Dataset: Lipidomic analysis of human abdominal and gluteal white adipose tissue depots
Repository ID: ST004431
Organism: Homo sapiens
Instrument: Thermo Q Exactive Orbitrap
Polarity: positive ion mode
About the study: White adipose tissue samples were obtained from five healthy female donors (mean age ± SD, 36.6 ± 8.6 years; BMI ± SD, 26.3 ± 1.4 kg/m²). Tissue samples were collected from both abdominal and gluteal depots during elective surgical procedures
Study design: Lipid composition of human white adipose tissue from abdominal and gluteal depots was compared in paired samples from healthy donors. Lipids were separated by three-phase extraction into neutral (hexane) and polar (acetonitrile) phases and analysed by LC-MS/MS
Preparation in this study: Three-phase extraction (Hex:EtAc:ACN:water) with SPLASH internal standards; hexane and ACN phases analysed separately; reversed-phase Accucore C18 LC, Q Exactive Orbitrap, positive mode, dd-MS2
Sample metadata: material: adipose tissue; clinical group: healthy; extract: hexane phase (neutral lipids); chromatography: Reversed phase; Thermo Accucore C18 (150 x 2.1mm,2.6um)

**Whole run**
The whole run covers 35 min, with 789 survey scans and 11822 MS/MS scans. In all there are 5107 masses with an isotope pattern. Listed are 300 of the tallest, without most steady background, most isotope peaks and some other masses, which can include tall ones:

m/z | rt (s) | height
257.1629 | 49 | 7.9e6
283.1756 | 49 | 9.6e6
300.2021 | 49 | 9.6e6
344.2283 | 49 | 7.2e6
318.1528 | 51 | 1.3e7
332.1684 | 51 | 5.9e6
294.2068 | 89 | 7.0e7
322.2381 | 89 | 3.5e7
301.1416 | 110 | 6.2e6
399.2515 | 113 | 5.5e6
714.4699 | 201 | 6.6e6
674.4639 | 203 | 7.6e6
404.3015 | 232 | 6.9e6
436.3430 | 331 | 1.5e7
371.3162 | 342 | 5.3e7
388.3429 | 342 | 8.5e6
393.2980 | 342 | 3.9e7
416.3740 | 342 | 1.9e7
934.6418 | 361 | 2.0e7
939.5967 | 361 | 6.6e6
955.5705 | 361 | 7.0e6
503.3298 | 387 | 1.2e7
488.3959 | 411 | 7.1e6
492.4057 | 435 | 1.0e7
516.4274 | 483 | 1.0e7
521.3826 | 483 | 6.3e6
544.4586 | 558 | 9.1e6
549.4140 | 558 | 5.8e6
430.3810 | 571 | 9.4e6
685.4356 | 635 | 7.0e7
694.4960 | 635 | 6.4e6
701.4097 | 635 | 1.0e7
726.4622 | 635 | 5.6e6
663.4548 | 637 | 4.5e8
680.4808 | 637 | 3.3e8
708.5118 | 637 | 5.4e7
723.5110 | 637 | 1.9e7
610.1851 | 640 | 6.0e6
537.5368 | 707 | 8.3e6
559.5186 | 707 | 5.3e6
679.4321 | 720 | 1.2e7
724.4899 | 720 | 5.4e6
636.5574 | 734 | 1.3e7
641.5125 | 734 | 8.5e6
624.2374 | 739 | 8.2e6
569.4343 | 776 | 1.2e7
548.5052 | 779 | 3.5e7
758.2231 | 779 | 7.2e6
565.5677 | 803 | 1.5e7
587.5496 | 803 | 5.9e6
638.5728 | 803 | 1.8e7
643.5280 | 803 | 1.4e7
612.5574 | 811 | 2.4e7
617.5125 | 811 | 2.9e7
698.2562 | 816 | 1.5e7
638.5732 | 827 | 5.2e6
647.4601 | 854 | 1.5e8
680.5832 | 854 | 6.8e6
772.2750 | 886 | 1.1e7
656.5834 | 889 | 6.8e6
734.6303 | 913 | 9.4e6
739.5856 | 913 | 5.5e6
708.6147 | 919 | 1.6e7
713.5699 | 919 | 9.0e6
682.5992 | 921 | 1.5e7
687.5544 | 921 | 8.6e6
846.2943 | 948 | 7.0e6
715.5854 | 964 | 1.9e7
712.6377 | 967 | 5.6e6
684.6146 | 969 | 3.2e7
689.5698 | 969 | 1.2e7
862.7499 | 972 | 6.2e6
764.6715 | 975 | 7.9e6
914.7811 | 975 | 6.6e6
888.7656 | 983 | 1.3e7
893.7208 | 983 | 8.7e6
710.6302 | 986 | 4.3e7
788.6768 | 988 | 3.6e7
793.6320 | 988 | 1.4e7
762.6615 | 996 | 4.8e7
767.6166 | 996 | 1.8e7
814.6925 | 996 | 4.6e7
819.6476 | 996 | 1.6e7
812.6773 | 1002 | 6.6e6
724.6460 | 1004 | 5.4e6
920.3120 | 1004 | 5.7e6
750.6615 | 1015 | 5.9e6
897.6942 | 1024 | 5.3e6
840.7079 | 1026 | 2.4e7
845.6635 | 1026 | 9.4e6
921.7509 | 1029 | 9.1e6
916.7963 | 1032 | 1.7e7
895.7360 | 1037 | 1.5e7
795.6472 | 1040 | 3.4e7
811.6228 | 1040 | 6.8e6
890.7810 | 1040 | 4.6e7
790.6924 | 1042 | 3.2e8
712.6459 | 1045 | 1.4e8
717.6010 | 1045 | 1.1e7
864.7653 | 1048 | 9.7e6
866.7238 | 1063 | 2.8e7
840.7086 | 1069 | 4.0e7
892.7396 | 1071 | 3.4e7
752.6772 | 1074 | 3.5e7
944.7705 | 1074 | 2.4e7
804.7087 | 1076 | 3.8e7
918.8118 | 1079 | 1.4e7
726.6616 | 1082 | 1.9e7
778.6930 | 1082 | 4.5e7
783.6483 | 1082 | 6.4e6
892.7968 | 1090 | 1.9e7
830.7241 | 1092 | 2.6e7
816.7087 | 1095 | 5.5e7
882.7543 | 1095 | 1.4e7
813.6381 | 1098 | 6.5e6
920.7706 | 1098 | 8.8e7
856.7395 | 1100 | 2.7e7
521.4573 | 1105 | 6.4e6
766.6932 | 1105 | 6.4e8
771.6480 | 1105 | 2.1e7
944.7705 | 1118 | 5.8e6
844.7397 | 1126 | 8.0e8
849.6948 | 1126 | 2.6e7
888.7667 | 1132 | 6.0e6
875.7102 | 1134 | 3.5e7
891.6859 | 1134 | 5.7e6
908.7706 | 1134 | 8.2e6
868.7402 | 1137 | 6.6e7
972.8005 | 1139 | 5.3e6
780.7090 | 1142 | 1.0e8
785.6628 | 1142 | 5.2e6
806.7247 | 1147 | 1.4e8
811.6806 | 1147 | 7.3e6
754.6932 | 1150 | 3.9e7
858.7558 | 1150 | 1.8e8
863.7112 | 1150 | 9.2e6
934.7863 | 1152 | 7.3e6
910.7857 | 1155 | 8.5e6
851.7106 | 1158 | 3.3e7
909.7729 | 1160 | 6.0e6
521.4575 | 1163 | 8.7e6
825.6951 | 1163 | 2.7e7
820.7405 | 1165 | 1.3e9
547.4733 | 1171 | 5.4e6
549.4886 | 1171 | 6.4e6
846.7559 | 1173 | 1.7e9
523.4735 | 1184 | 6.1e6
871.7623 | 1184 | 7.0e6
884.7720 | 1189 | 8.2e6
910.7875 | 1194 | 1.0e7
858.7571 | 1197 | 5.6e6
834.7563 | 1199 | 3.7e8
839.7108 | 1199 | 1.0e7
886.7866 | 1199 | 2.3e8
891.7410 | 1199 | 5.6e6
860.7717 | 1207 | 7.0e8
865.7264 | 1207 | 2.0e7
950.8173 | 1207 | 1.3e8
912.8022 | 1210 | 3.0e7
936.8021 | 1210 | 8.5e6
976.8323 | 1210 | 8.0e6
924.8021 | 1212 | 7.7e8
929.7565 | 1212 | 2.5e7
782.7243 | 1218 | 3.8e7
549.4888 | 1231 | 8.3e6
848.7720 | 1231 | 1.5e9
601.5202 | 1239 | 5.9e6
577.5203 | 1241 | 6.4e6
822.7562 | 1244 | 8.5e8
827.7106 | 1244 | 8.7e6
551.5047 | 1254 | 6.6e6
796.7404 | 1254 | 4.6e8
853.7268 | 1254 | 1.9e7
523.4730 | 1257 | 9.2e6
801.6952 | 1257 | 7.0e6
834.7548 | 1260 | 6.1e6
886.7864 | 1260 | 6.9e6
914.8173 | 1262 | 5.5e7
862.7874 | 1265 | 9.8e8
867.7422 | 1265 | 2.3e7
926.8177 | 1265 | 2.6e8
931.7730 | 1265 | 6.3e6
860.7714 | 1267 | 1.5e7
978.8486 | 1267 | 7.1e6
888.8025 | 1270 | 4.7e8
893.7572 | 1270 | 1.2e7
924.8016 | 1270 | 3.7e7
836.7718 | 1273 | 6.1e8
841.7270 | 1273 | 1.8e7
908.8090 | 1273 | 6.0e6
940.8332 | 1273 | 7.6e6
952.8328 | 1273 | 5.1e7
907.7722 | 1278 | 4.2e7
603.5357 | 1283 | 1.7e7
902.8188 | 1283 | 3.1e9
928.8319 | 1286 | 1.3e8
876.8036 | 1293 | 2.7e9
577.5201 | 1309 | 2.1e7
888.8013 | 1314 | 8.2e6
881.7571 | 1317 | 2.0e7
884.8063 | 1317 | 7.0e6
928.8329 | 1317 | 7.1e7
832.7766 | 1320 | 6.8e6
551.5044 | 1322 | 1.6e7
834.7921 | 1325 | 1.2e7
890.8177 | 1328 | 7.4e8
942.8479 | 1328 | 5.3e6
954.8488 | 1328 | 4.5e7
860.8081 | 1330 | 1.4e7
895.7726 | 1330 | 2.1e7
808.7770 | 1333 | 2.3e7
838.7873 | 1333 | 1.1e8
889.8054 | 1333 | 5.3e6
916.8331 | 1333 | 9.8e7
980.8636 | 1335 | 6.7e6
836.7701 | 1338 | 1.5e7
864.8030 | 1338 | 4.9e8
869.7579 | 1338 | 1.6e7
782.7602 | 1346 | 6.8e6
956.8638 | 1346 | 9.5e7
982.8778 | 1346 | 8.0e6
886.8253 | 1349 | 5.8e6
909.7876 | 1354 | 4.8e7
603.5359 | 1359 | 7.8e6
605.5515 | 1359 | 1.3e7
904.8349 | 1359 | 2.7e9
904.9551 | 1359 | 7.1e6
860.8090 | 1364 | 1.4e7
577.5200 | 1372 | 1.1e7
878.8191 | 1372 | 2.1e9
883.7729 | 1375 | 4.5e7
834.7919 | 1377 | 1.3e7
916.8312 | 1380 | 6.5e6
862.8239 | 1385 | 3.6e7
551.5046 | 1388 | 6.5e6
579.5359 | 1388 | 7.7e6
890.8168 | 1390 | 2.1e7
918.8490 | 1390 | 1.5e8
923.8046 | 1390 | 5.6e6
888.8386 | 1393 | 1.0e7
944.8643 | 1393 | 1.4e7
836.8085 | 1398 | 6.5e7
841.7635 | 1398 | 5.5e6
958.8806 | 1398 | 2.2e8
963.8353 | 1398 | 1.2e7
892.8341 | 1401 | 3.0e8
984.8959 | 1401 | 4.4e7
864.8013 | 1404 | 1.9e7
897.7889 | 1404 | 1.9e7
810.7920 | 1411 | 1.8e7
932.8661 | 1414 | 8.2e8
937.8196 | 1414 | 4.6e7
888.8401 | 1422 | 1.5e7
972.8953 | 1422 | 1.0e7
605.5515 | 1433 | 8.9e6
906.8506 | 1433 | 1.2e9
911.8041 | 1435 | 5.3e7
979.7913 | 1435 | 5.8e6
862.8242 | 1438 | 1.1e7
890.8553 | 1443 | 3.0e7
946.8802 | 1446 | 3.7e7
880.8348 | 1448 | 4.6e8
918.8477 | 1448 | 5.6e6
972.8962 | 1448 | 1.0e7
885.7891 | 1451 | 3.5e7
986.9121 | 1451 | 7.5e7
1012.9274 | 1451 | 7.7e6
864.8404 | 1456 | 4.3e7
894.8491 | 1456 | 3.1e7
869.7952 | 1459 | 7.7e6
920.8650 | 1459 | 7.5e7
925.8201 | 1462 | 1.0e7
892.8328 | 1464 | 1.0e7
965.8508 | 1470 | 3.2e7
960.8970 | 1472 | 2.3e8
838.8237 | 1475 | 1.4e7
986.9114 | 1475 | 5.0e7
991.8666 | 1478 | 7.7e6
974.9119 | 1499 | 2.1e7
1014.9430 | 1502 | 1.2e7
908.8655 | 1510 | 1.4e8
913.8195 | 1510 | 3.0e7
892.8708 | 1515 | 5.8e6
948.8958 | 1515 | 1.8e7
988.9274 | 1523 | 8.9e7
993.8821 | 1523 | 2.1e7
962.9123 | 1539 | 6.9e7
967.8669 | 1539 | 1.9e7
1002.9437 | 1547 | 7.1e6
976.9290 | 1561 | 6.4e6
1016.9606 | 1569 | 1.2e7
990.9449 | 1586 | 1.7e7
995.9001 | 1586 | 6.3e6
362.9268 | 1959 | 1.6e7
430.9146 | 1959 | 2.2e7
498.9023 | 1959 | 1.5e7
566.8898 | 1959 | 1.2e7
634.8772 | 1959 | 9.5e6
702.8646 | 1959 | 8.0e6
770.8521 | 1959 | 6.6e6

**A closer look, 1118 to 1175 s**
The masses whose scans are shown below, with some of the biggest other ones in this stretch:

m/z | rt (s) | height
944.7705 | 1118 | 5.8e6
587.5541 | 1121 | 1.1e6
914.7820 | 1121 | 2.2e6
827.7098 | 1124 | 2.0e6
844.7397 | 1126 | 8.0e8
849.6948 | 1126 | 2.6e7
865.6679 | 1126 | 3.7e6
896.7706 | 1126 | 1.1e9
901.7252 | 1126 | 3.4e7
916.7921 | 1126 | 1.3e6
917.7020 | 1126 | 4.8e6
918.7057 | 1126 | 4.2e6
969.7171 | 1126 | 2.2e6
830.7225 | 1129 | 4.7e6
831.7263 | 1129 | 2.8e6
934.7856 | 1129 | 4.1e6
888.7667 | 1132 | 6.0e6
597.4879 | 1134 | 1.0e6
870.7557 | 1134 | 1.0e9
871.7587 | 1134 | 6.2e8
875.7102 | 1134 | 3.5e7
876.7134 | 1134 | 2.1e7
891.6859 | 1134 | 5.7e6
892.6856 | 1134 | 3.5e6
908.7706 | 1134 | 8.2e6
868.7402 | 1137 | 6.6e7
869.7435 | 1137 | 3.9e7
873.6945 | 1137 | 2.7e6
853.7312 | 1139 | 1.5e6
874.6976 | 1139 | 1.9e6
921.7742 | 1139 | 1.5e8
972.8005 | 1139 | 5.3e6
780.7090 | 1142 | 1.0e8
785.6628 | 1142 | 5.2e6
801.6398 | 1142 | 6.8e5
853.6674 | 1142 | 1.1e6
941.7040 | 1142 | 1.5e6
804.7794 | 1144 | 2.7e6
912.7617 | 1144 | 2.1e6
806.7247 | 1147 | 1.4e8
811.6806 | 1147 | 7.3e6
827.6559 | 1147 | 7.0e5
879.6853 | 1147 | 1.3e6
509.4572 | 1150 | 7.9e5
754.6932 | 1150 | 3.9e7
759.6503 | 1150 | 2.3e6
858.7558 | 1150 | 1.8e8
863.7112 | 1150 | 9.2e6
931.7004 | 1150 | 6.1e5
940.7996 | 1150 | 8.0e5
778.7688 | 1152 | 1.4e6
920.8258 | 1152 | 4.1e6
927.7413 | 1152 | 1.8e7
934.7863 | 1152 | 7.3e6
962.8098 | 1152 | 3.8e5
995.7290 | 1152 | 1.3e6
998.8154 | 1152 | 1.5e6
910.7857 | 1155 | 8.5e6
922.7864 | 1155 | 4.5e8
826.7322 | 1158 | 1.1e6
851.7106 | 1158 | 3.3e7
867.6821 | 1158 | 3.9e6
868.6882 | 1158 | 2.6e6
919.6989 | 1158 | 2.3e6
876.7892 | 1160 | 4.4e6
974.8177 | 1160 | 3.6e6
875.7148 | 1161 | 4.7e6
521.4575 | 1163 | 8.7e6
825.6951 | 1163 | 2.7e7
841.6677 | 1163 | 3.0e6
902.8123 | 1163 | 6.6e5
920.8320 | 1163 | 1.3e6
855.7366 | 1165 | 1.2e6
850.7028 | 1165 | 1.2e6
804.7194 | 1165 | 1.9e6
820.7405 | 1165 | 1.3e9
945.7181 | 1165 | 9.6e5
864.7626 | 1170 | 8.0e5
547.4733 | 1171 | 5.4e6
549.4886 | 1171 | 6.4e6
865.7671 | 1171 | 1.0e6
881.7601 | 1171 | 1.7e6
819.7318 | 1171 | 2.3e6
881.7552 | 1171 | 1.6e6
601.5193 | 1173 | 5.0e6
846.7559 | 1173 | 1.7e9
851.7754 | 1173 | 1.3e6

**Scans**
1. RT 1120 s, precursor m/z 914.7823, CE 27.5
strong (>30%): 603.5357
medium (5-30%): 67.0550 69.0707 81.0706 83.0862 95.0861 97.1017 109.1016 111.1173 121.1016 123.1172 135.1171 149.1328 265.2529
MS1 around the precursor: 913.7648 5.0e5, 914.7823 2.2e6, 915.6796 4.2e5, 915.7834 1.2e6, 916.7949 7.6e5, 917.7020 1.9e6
Tentative composition C57H104NO7+.
Fragment ions:
- 67.0550 C5H7+
- 69.0707 C5H9+
- 81.0706 C6H9+
- 83.0862 C6H11+
- 95.0861 C7H11+
- 97.1017 C7H13+
- 109.1016 C8H13+
- 111.1173 C8H15+
- 265.2529 C18H33O+
- 603.5357 C39H71O4+

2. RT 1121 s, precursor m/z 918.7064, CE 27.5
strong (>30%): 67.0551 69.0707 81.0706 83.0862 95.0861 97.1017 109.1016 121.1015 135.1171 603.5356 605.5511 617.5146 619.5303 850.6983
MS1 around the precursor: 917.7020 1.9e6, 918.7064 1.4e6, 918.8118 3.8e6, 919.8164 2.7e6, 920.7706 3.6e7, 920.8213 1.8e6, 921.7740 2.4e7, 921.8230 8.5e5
Small ions: 109.1016 C8H13+, 97.1017 C7H13+, 95.0861 C7H11+, 83.0862 C6H11+, 81.0706 C6H9+, 69.0707 C5H9+, 67.0551 C5H7+. Formula: undetermined. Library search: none. The spectrum may be mixed.

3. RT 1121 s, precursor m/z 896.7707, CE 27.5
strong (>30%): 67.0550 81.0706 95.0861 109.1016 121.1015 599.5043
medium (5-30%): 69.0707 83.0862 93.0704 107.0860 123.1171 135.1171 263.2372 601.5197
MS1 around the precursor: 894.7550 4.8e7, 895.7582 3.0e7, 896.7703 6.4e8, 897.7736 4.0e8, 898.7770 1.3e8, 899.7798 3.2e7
[M+NH4]+ of TG 54:6, C57H98O6 (rule-based lipid annotation). Sum composition; the individual chains are not resolved.
Fragment ions:
- 67.0550 C5H7+
- 69.0707 C5H9+
- 81.0706 C6H9+
- 83.0862 C6H11+
- 93.0704 C7H9+
- 95.0861 C7H11+
- 107.0860 C8H11+
- 109.1016 C8H13+
- 263.2372 C18H31O+
- 599.5043 C39H67O4+

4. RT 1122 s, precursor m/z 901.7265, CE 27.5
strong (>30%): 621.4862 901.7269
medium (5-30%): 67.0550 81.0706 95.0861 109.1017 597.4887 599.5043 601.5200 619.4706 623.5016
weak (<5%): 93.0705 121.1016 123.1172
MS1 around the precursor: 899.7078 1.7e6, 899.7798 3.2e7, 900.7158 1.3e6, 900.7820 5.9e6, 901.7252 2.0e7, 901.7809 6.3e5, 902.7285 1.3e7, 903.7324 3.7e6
Elutes with scan 3, and the two masses fit one molecule, C57H98O6, as [M+NH4]+ there and [M+Na]+ here. The ion is then C57H98NaO6+.
Fragment ions:
- 67.0550 C5H7+
- 81.0706 C6H9+
- 93.0705 C7H9+
- 95.0861 C7H11+
- 109.1017 C8H13+
- 619.4706 C39H64NaO4+
- 621.4862 C39H66NaO4+
- 623.5016 C39H68NaO4+
- 901.7269 precursor

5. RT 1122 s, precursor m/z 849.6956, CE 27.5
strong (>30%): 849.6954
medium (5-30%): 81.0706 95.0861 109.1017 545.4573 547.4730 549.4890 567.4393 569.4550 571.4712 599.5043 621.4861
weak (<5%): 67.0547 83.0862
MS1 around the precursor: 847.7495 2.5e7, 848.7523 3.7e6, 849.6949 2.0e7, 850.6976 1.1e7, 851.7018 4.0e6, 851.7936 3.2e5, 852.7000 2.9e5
Tentative composition C53H94NaO6+.
Fragment ions:
- 67.0547 C5H7+
- 81.0706 C6H9+
- 83.0862 C6H11+
- 95.0861 C7H11+
- 109.1017 C8H13+
- 567.4393 C35H60NaO4+
- 569.4550 C35H62NaO4+
- 571.4712 C35H64NaO4+
- 621.4861 C39H66NaO4+
- 849.6954 precursor

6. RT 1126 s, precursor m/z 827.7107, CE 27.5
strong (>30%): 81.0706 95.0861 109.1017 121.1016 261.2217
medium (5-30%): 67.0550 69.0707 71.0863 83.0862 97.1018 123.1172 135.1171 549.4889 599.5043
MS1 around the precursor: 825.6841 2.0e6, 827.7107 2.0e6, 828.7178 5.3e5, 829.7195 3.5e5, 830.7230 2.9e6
Elutes with scan 5, and together they fit one molecule, C53H94O6, as [M+Na]+ there and [M+H]+ here. The ion is then C53H95O6+.
Fragment ions:
- 67.0550 C5H7+
- 69.0707 C5H9+
- 71.0863 C5H11+
- 81.0706 C6H9+
- 83.0862 C6H11+
- 95.0861 C7H11+
- 97.1018 C7H13+
- 109.1017 C8H13+
- 261.2217 C18H29O+
- 549.4889 C35H65O4+
- 599.5043 C39H67O4+

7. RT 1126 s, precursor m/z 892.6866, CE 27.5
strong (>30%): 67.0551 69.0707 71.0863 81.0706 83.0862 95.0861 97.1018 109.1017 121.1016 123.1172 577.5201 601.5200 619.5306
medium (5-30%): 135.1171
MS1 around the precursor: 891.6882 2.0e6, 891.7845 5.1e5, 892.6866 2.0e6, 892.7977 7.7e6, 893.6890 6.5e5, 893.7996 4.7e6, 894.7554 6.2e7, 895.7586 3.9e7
Small ions: 109.1017 C8H13+, 97.1018 C7H13+, 95.0861 C7H11+, 83.0862 C6H11+, 81.0706 C6H9+, 71.0863 C5H11+, 69.0707 C5H9+, 67.0551 C5H7+. Formula: undetermined. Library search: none. The spectrum may be mixed.

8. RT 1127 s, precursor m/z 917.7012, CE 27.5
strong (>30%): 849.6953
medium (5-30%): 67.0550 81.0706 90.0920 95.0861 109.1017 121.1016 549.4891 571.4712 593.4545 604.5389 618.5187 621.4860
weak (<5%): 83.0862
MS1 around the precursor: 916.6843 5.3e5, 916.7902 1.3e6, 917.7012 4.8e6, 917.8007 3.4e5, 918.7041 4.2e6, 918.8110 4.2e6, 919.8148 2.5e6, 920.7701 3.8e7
Elutes with scan 3, and together they fit one molecule, C57H98O6, as [M+NH4]+ there and [M+K]+ here. So this ion is probably C57H98KO6+.

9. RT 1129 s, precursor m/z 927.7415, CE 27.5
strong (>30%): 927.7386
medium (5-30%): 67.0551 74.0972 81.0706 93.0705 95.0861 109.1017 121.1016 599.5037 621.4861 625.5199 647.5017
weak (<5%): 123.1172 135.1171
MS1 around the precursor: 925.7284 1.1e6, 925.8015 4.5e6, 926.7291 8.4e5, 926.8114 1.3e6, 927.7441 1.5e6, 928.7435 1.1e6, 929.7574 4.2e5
Small ions: 109.1017 C8H13+, 95.0861 C7H11+, 93.0705 C7H9+, 81.0706 C6H9+, 74.0972 C4H12N+, 67.0551 C5H7+. Formula: undetermined. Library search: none.

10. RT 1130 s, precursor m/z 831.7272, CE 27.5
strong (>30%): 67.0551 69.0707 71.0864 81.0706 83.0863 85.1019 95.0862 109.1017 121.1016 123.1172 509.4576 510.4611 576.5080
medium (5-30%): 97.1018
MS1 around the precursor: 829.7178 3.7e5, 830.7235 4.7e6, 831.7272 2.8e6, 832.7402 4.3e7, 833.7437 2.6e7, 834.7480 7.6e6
Tentative composition C52H96NO6+.

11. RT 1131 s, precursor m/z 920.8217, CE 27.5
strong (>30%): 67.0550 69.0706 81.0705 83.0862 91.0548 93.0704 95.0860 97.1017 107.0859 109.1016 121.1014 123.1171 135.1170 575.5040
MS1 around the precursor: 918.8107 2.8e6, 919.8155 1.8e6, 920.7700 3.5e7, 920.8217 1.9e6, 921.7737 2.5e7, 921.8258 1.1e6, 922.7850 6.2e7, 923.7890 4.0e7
Tentative composition C57H108NO7+. The spectrum may be mixed.

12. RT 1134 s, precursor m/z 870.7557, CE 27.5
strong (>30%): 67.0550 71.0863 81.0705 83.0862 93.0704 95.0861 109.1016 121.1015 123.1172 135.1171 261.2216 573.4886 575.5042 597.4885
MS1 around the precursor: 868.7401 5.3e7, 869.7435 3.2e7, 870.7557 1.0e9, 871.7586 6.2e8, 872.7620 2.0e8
Level 3: TG 52:5 | C55H96O6 | [M+NH4]+. Only the total of carbons and double bonds is known.
Fragment ions:
- 67.0550 C5H7+
- 71.0863 C5H11+
- 81.0705 C6H9+
- 83.0862 C6H11+
- 93.0704 C7H9+
- 95.0861 C7H11+
- 109.1016 C8H13+
- 261.2216 C18H29O+
- 573.4886 C37H65O4+
- 575.5042 C37H67O4+
- 597.4885 C39H65O4+

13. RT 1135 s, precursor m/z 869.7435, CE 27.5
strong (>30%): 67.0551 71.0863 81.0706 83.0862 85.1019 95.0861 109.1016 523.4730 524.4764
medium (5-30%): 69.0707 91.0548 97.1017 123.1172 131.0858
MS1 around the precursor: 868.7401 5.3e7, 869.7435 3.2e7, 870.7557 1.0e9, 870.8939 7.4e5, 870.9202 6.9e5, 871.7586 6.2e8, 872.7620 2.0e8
Tentative composition C55H98NO6+.

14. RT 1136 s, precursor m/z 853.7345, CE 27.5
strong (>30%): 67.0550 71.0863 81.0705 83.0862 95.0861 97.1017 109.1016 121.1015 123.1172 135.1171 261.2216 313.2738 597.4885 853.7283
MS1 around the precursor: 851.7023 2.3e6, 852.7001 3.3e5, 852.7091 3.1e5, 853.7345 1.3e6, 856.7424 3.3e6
Appears at about the same time as scan 12, and the two masses fit one molecule, C55H96O6, as [M+NH4]+ there and [M+H]+ here. From this scan alone: Small ions: 109.1016 C8H13+, 97.1017 C7H13+, 95.0861 C7H11+, 83.0862 C6H11+, 81.0705 C6H9+, 71.0863 C5H11+, 67.0550 C5H7+. Formula: undetermined. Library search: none.

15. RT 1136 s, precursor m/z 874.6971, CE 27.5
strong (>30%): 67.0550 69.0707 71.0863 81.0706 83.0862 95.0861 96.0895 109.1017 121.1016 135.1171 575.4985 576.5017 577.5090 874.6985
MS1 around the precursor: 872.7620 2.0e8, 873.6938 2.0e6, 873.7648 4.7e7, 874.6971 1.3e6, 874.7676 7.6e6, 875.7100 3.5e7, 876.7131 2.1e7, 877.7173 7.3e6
Small ions: 109.1017 C8H13+, 95.0861 C7H11+, 83.0862 C6H11+, 81.0706 C6H9+, 71.0863 C5H11+, 69.0707 C5H9+, 67.0550 C5H7+. Formula: undetermined. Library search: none. The spectrum may be mixed.

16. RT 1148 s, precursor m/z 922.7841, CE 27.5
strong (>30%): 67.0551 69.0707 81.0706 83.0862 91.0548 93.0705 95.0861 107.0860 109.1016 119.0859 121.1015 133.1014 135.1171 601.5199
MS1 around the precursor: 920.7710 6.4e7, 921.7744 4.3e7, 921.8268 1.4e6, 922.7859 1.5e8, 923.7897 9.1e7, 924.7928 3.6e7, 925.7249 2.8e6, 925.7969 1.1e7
[M+NH4]+ of TG 56:7, C59H100O6 (rule-based lipid annotation). Only the total of carbons and double bonds is known.
Fragment ions:
- 67.0551 C5H7+
- 69.0707 C5H9+
- 81.0706 C6H9+
- 83.0862 C6H11+
- 91.0548 C7H7+
- 93.0705 C7H9+
- 95.0861 C7H11+
- 107.0860 C8H11+
- 109.1016 C8H13+
- 119.0859 C9H11+
- 133.1014 C10H13+
- 601.5199 C39H69O4+

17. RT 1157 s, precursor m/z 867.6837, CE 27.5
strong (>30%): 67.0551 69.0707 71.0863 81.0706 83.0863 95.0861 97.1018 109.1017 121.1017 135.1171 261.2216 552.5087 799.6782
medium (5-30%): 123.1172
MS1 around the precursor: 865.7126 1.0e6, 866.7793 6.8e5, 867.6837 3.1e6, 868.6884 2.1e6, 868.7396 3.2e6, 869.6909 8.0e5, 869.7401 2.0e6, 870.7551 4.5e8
Tentative composition C53H96KO6+.
Fragment ions:
- 67.0551 C5H7+
- 69.0707 C5H9+
- 71.0863 C5H11+
- 81.0706 C6H9+
- 83.0863 C6H11+
- 95.0861 C7H11+
- 97.1018 C7H13+
- 109.1017 C8H13+
- 261.2216 C18H29O+

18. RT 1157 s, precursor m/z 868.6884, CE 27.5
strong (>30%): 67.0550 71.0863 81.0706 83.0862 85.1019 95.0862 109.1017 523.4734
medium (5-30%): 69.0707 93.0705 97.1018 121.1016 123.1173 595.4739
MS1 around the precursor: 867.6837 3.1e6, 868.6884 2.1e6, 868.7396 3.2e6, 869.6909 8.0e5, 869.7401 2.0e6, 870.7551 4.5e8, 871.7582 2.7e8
Small ions: 109.1017 C8H13+, 97.1018 C7H13+, 95.0862 C7H11+, 93.0705 C7H9+, 85.1019 C6H13+, 83.0862 C6H11+, 81.0706 C6H9+, 71.0863 C5H11+, 69.0707 C5H9+, 67.0550 C5H7+. Formula: undetermined. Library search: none. The spectrum may be mixed.

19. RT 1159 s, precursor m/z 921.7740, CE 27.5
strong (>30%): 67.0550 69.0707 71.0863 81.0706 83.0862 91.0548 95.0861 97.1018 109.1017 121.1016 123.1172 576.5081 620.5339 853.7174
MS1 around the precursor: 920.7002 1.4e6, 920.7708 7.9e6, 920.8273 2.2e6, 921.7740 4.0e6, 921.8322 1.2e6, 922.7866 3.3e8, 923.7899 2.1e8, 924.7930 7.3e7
Composition C59H102NO6+; not identified further. The selected precursor is its M+1 isotope peak.

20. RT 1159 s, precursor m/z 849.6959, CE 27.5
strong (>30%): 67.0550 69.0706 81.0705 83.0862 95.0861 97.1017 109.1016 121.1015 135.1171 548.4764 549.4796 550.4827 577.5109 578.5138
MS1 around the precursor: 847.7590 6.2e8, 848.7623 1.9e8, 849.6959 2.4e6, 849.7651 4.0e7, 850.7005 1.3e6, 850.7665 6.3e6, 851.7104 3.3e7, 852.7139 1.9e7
Tentative composition C53H94NaO6+. This scan alone may not settle the call. The spectrum may be mixed.

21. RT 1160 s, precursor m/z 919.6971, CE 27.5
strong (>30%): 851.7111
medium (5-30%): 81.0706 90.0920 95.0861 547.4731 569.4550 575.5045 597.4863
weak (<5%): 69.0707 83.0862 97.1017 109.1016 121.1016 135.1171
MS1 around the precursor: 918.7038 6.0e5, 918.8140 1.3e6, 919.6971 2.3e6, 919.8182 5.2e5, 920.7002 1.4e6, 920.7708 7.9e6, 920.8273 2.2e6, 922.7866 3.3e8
Small ions: 95.0861 C7H11+, 90.0920 C4H12NO+, 81.0706 C6H9+. Formula: undetermined. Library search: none.

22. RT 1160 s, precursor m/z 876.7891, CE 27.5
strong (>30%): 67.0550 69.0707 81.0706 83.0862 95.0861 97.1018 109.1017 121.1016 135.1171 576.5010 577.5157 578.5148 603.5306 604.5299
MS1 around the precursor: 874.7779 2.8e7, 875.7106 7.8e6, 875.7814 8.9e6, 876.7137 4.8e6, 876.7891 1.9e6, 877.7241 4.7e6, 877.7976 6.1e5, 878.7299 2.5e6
Small ions: 109.1017 C8H13+, 97.1018 C7H13+, 95.0861 C7H11+, 83.0862 C6H11+, 81.0706 C6H9+, 69.0707 C5H9+, 67.0550 C5H7+. Formula: undetermined. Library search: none. The spectrum may be mixed.

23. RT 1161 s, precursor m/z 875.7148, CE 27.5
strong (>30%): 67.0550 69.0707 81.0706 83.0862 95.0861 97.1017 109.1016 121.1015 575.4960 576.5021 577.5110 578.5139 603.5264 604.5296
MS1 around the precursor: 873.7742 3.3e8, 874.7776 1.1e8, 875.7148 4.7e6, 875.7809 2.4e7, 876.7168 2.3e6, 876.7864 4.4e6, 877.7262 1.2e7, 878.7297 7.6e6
Tentative composition C55H96NaO6+. The spectrum may be mixed.
Fragment ions:
- 67.0550 C5H7+
- 69.0707 C5H9+
- 81.0706 C6H9+
- 83.0862 C6H11+
- 95.0861 C7H11+
- 97.1017 C7H13+
- 109.1016 C8H13+

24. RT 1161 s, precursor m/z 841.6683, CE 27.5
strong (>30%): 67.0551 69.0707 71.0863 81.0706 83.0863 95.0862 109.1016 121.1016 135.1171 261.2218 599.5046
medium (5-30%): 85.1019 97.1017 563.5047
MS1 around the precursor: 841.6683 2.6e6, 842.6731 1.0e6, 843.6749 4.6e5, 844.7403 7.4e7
Tentative composition C51H94KO6+.
Fragment ions:
- 67.0551 C5H7+
- 69.0707 C5H9+
- 71.0863 C5H11+
- 81.0706 C6H9+
- 83.0863 C6H11+
- 85.1019 C6H13+
- 95.0862 C7H11+
- 97.1017 C7H13+
- 109.1016 C8H13+
- 261.2218 C18H29O+
- 563.5047 C36H67O4+
- 599.5046 C39H67O4+

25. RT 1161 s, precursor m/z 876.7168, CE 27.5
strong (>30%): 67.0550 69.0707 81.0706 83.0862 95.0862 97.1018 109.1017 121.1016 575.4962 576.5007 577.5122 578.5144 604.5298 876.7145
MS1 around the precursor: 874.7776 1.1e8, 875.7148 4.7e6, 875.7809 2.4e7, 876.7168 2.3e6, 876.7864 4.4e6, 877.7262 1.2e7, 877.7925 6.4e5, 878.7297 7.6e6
Tentative composition C55H96NaO6+. The spectrum may be mixed.

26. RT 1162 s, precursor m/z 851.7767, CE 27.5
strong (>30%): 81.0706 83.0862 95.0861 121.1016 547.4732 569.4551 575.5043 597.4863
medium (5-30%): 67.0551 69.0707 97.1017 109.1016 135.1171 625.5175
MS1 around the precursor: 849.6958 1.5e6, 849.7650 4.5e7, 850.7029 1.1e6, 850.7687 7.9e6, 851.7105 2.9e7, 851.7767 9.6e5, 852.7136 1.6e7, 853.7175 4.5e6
Small ions: 109.1016 C8H13+, 97.1017 C7H13+, 95.0861 C7H11+, 83.0862 C6H11+, 81.0706 C6H9+, 69.0707 C5H9+, 67.0551 C5H7+. Formula: undetermined. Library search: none. The spectrum may be mixed.

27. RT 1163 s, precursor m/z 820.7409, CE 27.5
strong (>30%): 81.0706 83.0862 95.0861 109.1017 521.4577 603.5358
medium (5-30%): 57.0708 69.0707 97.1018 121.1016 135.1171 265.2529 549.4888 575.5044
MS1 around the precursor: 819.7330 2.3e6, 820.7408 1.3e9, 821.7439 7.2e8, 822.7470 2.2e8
Appears at about the same time as scan 24, and the two masses fit one molecule, C51H94O6, as [M+K]+ there and [M+NH4]+ here. [M+NH4]+ of TG 48:2, C51H94O6 (rule-based lipid annotation). Only the total of carbons and double bonds is known.
Fragment ions:
- 57.0708 C4H9+
- 69.0707 C5H9+
- 81.0706 C6H9+
- 83.0862 C6H11+
- 95.0861 C7H11+
- 97.1018 C7H13+
- 109.1017 C8H13+
- 265.2529 C18H33O+
- 521.4577 C33H61O4+
- 549.4888 C35H65O4+
- 575.5044 C37H67O4+
- 603.5358 C39H71O4+

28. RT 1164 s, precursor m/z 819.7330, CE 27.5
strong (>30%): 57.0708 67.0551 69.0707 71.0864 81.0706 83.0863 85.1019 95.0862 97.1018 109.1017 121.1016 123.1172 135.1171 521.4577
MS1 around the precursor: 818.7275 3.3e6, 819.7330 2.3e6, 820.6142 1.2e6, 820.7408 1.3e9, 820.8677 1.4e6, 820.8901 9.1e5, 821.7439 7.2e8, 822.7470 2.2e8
Small ions: 109.1017 C8H13+, 97.1018 C7H13+, 95.0862 C7H11+, 85.1019 C6H13+, 83.0863 C6H11+, 81.0706 C6H9+, 71.0864 C5H11+, 69.0707 C5H9+, 67.0551 C5H7+. Formula: undetermined. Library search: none.

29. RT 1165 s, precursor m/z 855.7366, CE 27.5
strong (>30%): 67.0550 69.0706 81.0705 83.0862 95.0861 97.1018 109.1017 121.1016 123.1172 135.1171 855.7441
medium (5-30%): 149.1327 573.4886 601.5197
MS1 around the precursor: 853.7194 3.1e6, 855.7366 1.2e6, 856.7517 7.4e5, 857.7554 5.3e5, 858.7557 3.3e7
Small ions: 109.1017 C8H13+, 97.1018 C7H13+, 95.0861 C7H11+, 83.0862 C6H11+, 81.0705 C6H9+, 69.0706 C5H9+, 67.0550 C5H7+. Formula: undetermined. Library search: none.

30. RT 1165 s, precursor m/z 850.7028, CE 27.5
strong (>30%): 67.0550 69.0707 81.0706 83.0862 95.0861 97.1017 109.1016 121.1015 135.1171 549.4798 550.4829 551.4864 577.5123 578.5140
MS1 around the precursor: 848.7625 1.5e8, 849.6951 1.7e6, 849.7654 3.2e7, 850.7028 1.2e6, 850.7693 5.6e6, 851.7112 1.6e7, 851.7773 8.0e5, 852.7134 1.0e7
Small ions: 109.1016 C8H13+, 97.1017 C7H13+, 95.0861 C7H11+, 83.0862 C6H11+, 81.0706 C6H9+, 69.0707 C5H9+, 67.0550 C5H7+. Formula: undetermined. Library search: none. The spectrum may be mixed.

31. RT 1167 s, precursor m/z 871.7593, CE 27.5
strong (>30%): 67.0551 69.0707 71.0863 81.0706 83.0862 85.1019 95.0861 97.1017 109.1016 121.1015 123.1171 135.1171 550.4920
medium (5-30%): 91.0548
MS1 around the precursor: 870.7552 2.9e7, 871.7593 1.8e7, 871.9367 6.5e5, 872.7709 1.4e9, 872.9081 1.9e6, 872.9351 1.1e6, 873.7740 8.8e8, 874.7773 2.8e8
Tentative composition C55H100NO6+.

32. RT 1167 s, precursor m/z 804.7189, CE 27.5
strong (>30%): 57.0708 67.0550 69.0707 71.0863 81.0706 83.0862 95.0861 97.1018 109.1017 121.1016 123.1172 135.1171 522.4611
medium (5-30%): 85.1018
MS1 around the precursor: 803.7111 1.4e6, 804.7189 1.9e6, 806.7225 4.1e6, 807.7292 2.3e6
Tentative composition C51H95O6+.

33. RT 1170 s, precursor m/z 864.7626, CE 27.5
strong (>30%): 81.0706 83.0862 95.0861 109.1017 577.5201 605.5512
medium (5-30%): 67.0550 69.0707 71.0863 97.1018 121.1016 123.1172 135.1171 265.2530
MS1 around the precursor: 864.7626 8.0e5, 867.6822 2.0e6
Small ions: 109.1017 C8H13+, 97.1018 C7H13+, 95.0861 C7H11+, 83.0862 C6H11+, 81.0706 C6H9+, 71.0863 C5H11+, 69.0707 C5H9+, 67.0550 C5H7+. Formula: undetermined. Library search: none.

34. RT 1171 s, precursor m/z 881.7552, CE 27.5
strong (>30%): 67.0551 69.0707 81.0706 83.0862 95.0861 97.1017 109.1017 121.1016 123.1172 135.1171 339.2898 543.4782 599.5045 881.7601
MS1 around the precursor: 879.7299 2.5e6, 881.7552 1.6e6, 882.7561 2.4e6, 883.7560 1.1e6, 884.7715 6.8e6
Small ions: 109.1017 C8H13+, 97.1017 C7H13+, 95.0861 C7H11+, 83.0862 C6H11+, 81.0706 C6H9+, 69.0707 C5H9+, 67.0551 C5H7+. Formula: undetermined. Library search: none.

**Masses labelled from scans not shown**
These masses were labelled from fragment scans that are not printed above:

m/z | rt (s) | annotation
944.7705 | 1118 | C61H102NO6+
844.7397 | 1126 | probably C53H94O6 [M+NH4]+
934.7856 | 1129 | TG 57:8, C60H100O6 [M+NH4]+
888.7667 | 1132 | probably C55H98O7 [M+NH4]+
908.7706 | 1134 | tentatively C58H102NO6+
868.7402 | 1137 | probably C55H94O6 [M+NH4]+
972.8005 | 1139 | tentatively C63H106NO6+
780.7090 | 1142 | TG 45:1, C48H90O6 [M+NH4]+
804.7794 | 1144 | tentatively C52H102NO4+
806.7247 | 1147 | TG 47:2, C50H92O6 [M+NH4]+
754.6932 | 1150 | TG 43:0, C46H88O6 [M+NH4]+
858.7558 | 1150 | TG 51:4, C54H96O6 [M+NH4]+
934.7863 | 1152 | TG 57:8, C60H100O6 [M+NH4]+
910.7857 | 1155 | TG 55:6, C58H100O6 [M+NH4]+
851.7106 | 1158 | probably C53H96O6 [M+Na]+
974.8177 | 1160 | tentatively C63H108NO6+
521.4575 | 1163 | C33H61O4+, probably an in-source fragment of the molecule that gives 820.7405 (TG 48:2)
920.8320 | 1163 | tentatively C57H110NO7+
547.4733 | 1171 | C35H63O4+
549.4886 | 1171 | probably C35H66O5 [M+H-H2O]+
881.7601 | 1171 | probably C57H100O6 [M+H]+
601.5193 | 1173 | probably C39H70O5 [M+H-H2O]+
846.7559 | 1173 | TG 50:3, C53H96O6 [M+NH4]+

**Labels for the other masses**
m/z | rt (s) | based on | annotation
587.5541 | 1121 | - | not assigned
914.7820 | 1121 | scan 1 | tentatively C57H104NO7+
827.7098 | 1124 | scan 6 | tentatively C53H95O6+
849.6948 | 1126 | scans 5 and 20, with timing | probably [M+Na]+ of the molecule that gives 844.7397 (C53H94O6)
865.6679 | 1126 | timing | probably [M+K]+ of the molecule that gives 844.7397 (C53H94O6)
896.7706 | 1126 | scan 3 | TG 54:6, C57H98O6 [M+NH4]+
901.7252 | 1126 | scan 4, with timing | probably [M+Na]+ of the molecule that gives 896.7706 (TG 54:6)
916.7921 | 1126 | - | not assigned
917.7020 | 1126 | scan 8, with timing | probably [M+K]+ of the molecule that gives 896.7706 (TG 54:6)
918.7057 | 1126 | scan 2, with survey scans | probably an isotope peak of 917.7020
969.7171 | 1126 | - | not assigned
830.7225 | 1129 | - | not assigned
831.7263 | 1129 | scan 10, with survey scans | probably an isotope peak of 830.7225
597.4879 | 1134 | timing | probably an in-source fragment of the molecule that gives 870.7557 (TG 52:5)
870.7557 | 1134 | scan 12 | TG 52:5, C55H96O6 [M+NH4]+
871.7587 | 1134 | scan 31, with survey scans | probably an isotope peak of 870.7557
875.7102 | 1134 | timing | probably [M+Na]+ of the molecule that gives 870.7557 (TG 52:5)
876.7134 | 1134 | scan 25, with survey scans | probably an isotope peak of 875.7102
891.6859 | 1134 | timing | probably [M+K]+ of the molecule that gives 870.7557 (TG 52:5)
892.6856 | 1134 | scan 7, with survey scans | probably an isotope peak of 891.6859
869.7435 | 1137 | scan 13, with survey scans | probably an isotope peak of 868.7402
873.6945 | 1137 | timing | probably [M+Na]+ of the molecule that gives 868.7402 (C55H94O6)
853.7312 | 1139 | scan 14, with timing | probably [M+H]+ of the molecule that gives 870.7557 (TG 52:5)
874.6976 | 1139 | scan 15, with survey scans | probably an isotope peak of 873.6945
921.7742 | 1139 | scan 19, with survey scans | probably an isotope peak of 920.7709
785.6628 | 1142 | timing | probably [M+Na]+ of the molecule that gives 780.7090 (TG 45:1)
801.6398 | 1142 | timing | probably [M+K]+ of the molecule that gives 780.7090 (TG 45:1)
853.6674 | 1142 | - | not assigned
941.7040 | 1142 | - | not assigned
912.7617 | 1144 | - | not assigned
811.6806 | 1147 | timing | probably [M+Na]+ of the molecule that gives 806.7247 (TG 47:2)
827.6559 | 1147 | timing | probably [M+K]+ of the molecule that gives 806.7247 (TG 47:2)
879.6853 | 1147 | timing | probably [M+K]+ of the molecule that gives 858.7558 (TG 51:4)
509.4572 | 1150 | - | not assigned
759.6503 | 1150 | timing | probably [M+Na]+ of the molecule that gives 754.6932 (TG 43:0)
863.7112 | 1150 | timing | probably [M+Na]+ of the molecule that gives 858.7558 (TG 51:4)
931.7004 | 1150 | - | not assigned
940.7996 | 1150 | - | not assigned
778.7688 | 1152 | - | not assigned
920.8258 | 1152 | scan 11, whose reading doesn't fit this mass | not assigned
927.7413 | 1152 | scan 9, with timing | probably [M+Na]+ of the molecule that gives 922.7864 (TG 56:7)
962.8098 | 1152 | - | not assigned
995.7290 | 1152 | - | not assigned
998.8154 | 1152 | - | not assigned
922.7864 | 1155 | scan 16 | TG 56:7, C59H100O6 [M+NH4]+
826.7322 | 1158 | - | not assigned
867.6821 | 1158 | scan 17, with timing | probably [M+K]+ of the molecule that gives 851.7106 (C53H96O6)
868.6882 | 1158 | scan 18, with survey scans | probably an isotope peak of 867.6821
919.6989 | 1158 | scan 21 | not assigned
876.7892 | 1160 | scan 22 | not assigned
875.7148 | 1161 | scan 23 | tentatively C55H96NaO6+ (the spectrum may be mixed)
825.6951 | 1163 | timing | probably [M+Na]+ of the molecule that gives 820.7405 (TG 48:2)
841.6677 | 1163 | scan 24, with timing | probably [M+K]+ of the molecule that gives 820.7405 (TG 48:2)
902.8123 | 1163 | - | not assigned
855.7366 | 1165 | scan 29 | not assigned
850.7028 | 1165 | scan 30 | not assigned
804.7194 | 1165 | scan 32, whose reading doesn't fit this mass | not assigned
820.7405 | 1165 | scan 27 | TG 48:2, C51H94O6 [M+NH4]+
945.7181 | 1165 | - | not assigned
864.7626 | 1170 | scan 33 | not assigned
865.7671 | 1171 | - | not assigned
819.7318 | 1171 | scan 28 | not assigned
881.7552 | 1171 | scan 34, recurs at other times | not assigned (perhaps background, or a peak's tail)
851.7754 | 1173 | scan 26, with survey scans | probably an isotope peak of 846.7559

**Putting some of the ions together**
- At 1126 s, 3 masses probably come from one molecule, TG 54:6 (C57H98O6): 896.7706 [M+NH4]+, 901.7252 [M+Na]+ and 917.7020 [M+K]+.
- At 1126 s, 3 masses probably come from one molecule, C53H94O6: 844.7397 [M+NH4]+, 849.6948 [M+Na]+ and 865.6679 [M+K]+.
- At 1134 s, 5 masses probably come from one molecule, TG 52:5 (C55H96O6): 870.7557 [M+NH4]+, 853.7312 [M+H]+, 875.7102 [M+Na]+, 891.6859 [M+K]+ and 597.4879 fragment.
- At 1137 s, 2 masses probably come from one molecule, C55H94O6: 868.7402 [M+NH4]+ and 873.6945 [M+Na]+.
- At 1142 s, 3 masses probably come from one molecule, TG 45:1 (C48H90O6): 780.7090 [M+NH4]+, 785.6628 [M+Na]+ and 801.6398 [M+K]+.
- At 1147 s, 3 masses probably come from one molecule, TG 47:2 (C50H92O6): 806.7247 [M+NH4]+, 811.6806 [M+Na]+ and 827.6559 [M+K]+.
- At 1150 s, 3 masses probably come from one molecule, TG 51:4 (C54H96O6): 858.7558 [M+NH4]+, 863.7112 [M+Na]+ and 879.6853 [M+K]+.
- At 1150 s, 2 masses probably come from one molecule, TG 43:0 (C46H88O6): 754.6932 [M+NH4]+ and 759.6503 [M+Na]+.
- At 1155 s, 2 masses probably come from one molecule, TG 56:7 (C59H100O6): 922.7864 [M+NH4]+ and 927.7413 [M+Na]+.
- At 1158 s, 2 masses probably come from one molecule, C53H96O6: 851.7106 [M+Na]+ and 867.6821 [M+K]+.
- At 1165 s, 4 masses probably come from one molecule, TG 48:2 (C51H94O6): 820.7405 [M+NH4]+, 825.6951 [M+Na]+, 841.6677 [M+K]+ and 521.4575 fragment.